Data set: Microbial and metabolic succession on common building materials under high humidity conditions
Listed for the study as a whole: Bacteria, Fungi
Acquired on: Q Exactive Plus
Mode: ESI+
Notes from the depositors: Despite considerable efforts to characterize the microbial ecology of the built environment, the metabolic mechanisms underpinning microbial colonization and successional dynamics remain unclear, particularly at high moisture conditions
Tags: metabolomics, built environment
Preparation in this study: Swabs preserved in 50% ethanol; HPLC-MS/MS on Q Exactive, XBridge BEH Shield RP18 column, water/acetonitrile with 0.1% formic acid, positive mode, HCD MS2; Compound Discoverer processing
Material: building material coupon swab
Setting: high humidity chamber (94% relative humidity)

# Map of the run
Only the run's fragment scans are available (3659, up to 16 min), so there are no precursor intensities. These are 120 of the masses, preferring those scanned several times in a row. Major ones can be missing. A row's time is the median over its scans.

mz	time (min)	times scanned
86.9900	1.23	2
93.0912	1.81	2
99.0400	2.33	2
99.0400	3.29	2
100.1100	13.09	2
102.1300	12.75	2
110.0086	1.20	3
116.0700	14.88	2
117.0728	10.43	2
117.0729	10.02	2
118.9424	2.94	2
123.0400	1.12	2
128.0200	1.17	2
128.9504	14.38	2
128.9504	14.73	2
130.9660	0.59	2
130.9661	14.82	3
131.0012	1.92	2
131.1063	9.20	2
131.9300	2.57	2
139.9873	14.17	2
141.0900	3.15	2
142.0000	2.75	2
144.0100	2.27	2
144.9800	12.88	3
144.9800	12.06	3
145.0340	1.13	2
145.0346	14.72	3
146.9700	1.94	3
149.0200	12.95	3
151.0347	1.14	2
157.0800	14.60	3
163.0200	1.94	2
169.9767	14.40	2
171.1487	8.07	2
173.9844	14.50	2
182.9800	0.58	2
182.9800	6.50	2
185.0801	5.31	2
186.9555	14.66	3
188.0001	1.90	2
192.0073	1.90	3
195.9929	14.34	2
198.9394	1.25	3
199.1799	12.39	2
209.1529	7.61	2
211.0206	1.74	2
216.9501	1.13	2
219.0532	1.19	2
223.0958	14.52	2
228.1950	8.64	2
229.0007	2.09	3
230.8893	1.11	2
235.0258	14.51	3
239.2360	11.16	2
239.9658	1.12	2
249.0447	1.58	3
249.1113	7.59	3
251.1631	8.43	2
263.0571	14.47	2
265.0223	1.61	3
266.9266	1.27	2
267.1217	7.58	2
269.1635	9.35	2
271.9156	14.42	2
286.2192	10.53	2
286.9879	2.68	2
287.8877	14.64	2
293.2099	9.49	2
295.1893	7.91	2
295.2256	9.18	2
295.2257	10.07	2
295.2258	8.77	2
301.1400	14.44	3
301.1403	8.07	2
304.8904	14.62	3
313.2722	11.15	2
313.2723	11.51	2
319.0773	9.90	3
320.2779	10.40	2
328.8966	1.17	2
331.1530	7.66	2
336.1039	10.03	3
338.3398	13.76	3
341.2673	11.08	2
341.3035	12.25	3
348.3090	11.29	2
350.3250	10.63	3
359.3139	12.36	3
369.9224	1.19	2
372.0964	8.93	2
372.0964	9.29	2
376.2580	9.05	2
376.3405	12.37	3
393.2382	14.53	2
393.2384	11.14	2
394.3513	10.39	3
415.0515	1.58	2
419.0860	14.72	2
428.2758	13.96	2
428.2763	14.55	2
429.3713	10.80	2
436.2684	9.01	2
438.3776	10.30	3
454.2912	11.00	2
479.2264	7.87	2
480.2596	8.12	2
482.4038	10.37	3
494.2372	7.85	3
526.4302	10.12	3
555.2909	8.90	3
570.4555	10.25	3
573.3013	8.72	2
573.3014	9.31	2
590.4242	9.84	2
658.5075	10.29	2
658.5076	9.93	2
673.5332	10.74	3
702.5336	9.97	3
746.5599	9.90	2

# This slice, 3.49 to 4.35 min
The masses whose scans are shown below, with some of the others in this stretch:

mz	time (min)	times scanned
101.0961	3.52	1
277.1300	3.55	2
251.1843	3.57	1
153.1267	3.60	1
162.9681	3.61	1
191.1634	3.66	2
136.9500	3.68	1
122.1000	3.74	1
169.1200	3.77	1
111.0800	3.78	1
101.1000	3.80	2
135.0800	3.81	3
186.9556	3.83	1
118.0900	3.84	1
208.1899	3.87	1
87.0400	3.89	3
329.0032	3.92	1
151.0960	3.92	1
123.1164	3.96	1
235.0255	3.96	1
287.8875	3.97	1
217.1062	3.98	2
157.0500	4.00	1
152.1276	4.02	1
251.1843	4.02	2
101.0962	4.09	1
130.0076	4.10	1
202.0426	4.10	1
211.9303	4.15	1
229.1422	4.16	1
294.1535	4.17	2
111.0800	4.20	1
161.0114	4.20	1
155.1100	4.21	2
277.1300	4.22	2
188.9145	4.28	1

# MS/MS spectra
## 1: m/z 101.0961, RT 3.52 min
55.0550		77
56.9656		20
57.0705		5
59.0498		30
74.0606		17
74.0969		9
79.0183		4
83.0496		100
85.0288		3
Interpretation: Neutral losses: C3H6 to 59.0498, C2H6O to 55.0550. Ion formula C6H13O+; adduct and structure open. This scan alone may not settle the call.

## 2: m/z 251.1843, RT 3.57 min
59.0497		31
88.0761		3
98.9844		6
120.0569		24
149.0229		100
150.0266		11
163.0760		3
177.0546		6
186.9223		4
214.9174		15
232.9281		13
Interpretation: Tentative composition C12H27O5+. The call may need more than this one scan. Much of the strong signal is not assigned to this ion.

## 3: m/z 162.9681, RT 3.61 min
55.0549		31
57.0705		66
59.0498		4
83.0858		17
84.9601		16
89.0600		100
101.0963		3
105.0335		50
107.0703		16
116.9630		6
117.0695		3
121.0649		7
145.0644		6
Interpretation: No confident formula. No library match.

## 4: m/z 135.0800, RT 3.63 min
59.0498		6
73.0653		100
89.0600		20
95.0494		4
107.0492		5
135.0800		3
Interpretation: Ion formula C9H11O+; adduct and structure open.

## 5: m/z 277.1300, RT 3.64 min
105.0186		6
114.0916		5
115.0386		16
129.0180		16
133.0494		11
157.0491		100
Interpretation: Fragments with one fitting formula: 115.0386 C5H7O3+, 105.0186 C3H5O4+. No confident formula. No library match.

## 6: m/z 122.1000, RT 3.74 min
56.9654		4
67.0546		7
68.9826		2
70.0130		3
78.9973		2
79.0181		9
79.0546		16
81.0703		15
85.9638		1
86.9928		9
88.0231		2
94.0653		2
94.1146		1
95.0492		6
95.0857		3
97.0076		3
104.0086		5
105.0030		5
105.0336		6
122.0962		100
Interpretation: No confident formula. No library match.

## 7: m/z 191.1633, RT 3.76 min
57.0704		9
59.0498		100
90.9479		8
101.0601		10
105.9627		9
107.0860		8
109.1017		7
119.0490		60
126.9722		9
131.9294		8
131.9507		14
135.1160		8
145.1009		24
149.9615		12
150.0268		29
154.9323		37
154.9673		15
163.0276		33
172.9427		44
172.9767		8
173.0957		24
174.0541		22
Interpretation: Tentative composition C10H23O3+. Much of the strong signal is not assigned to this ion.

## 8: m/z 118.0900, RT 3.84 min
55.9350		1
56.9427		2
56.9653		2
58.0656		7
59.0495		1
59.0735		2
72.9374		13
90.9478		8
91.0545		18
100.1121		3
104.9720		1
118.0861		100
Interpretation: No confident formula. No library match.

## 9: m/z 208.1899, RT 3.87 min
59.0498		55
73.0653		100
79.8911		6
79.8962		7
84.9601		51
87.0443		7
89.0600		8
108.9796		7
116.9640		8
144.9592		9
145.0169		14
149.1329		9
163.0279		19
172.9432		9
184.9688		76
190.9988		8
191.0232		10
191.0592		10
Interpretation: Ion C10H26NO3+, likely [M+NH4]+ of C10H22O3; structure open. Much of the strong signal is not assigned to this ion.

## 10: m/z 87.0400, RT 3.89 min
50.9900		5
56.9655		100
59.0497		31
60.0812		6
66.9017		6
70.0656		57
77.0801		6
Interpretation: No confident formula. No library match.

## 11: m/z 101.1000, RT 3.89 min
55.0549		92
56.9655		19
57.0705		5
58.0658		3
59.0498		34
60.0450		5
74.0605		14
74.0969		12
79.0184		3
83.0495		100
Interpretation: No confident formula. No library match.

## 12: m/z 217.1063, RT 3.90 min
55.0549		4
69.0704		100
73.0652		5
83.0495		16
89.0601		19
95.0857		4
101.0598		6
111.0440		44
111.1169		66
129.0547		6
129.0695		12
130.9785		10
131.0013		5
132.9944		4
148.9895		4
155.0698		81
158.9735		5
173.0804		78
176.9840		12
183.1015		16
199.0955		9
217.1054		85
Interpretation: Ion C10H17O5+, likely [M+H]+ of C10H16O5; structure open.

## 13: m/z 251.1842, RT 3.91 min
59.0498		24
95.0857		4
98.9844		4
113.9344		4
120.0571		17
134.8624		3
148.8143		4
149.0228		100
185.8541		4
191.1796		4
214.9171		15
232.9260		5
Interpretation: Tentative composition C12H27O5+. The call may need more than this one scan. Much of the strong signal is not assigned to this ion.

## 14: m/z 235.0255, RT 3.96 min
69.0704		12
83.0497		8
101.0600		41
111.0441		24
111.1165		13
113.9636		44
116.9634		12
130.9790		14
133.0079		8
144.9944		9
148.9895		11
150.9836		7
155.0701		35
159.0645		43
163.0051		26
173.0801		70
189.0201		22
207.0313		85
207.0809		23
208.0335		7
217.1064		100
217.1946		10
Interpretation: Reads as iron adduct ion (FeC7H15O5+).

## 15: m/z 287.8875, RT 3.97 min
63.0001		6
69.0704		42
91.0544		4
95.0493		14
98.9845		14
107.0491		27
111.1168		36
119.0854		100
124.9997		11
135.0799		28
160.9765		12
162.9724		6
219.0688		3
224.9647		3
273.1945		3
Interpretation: Fragments with one fitting formula: 69.0704 C5H9+. No confident formula. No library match.

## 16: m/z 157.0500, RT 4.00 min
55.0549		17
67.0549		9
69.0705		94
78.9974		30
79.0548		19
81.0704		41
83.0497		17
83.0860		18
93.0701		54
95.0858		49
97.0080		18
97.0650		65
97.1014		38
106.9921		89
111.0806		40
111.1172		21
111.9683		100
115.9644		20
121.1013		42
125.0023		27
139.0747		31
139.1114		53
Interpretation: Neutral losses: C2H2O3 to 83.0497. Tentative composition C7H9O4+. This scan alone may not settle the call. Much of the strong signal is not assigned to this ion.

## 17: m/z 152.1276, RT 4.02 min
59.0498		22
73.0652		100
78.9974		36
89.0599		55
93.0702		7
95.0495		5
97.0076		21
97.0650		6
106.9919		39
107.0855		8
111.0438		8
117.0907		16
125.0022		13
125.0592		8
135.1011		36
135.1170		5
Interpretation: Neutral losses: NH3 to 135.1011, H2O + NH3 to 117.0907. [M+NH4]+ of C6H14O3; a weak lead is 2-(2-Ethoxyethoxy)ethanol, CCOCCOCCO or something close to it. Class: Organooxygen compounds.
Candidates for C6H14O3 [M+NH4]+, with the chance of each:
  2-(2-Ethoxyethoxy)ethanol, CCOCCOCCO: 38%
  other: 62%

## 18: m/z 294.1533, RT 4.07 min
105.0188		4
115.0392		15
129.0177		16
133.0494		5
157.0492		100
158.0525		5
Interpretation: [M+NH4]+ of C12H20O7, probably Triethyl citrate, CCOC(=O)CC(O)(CC(=O)OCC)C(=O)OCC. Class: Carboxylic acids and derivatives.
Candidates for C12H20O7 [M+NH4]+, with the chance of each:
  Triethyl citrate, CCOC(=O)CC(O)(CC(=O)OCC)C(=O)OCC: 87%
  other: 13%

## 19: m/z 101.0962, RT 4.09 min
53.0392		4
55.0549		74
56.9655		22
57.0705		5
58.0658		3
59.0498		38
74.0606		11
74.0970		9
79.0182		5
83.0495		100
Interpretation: Neutral losses: C3H6 to 59.0498, C2H6O to 55.0549. Ion formula C6H13O+; adduct and structure open. This scan alone may not settle the call.

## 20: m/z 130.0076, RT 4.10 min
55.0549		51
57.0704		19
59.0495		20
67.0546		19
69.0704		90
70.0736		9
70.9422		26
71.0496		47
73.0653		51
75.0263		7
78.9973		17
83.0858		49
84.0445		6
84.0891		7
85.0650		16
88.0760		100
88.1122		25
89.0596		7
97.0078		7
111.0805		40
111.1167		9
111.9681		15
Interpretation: No confident formula. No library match.

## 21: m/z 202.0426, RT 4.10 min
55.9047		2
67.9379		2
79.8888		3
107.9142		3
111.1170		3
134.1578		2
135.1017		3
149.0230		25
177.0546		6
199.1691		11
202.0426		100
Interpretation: Tentative composition C10H8N3S+.

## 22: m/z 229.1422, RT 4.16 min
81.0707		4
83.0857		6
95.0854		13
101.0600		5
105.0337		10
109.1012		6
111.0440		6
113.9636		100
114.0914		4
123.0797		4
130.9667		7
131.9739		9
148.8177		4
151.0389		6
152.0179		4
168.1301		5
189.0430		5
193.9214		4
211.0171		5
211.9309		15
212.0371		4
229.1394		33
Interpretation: Tentative composition C12H21O4+. Another ion of the same compound would help confirm this. Much of the strong signal is not assigned to this ion.

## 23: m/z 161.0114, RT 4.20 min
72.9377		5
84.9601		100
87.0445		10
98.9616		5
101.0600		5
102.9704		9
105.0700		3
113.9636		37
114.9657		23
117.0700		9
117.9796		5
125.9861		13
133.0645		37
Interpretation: Likely inorganic or metal-containing ion.

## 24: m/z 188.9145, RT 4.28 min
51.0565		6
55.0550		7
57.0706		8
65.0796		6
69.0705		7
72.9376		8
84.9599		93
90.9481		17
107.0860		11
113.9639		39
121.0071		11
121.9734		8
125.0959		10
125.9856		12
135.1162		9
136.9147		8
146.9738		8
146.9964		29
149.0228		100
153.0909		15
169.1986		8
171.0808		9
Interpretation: Reads as iron adduct ion (FeC3H2N2O2Cl+).

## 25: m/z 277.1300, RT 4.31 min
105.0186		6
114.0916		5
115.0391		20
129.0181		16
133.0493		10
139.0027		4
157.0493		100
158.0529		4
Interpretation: Fragments with one fitting formula: 115.0391 C5H7O3+, 114.0916 C6H12NO+, 105.0186 C3H5O4+. No confident formula. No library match.

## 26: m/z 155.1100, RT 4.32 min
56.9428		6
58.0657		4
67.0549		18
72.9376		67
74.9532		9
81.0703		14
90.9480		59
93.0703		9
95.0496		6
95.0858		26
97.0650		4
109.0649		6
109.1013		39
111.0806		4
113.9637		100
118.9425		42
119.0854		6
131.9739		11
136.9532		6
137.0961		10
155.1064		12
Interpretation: No confident formula. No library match.

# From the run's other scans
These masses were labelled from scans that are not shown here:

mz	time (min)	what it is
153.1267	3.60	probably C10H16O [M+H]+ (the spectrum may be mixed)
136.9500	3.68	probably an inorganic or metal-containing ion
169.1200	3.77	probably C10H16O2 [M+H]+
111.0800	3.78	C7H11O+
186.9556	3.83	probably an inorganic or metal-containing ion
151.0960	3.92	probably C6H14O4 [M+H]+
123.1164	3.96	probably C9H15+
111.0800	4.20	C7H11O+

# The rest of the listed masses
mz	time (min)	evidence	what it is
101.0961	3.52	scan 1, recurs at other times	probably C6H13O+ (perhaps background, or a peak's tail)
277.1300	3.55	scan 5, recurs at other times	unknown (perhaps background, or a peak's tail)
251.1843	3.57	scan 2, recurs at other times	tentatively C12H27O5+ (the spectrum may be mixed) (perhaps background, or a peak's tail)
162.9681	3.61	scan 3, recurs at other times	unknown (perhaps background, or a peak's tail)
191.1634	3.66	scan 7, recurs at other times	tentatively C10H23O3+ (the spectrum may be mixed) (perhaps background, or a peak's tail)
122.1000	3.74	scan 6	unknown
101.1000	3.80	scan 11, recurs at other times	unknown (perhaps background, or a peak's tail)
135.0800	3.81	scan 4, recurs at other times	probably C9H11O+ (perhaps background, or a peak's tail)
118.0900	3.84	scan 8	unknown
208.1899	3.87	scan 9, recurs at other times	probably C10H22O3 [M+NH4]+ (the spectrum may be mixed) (perhaps background, or a peak's tail)
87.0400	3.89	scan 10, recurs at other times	unknown (perhaps background, or a peak's tail)
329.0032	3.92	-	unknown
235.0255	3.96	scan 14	probably an iron adduct ion
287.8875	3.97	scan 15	unknown
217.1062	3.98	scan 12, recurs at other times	probably C10H16O5 [M+H]+ (perhaps background, or a peak's tail)
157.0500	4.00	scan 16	tentatively C7H9O4+ (the spectrum may be mixed)
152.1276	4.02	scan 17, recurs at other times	tentatively 2-(2-Ethoxyethoxy)ethanol or an isomer, C6H14O3 [M+NH4]+, usually a lab contaminant (perhaps background, or a peak's tail)
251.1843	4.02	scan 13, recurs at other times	tentatively C12H27O5+ (the spectrum may be mixed) (perhaps background, or a peak's tail)
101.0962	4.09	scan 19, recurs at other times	probably C6H13O+ (perhaps background, or a peak's tail)
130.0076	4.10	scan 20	unknown
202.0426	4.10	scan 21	tentatively C10H8N3S+
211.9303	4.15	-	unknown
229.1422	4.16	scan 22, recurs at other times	tentatively C12H21O4+ (the spectrum may be mixed) (perhaps background, or a peak's tail)
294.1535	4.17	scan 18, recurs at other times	likely Triethyl citrate, C12H20O7 [M+NH4]+, usually a lab contaminant (perhaps background, or a peak's tail)
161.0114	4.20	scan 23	probably an inorganic or metal-containing ion
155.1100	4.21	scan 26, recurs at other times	unknown (perhaps background, or a peak's tail)
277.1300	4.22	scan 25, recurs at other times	unknown (perhaps background, or a peak's tail)
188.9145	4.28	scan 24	probably an iron adduct ion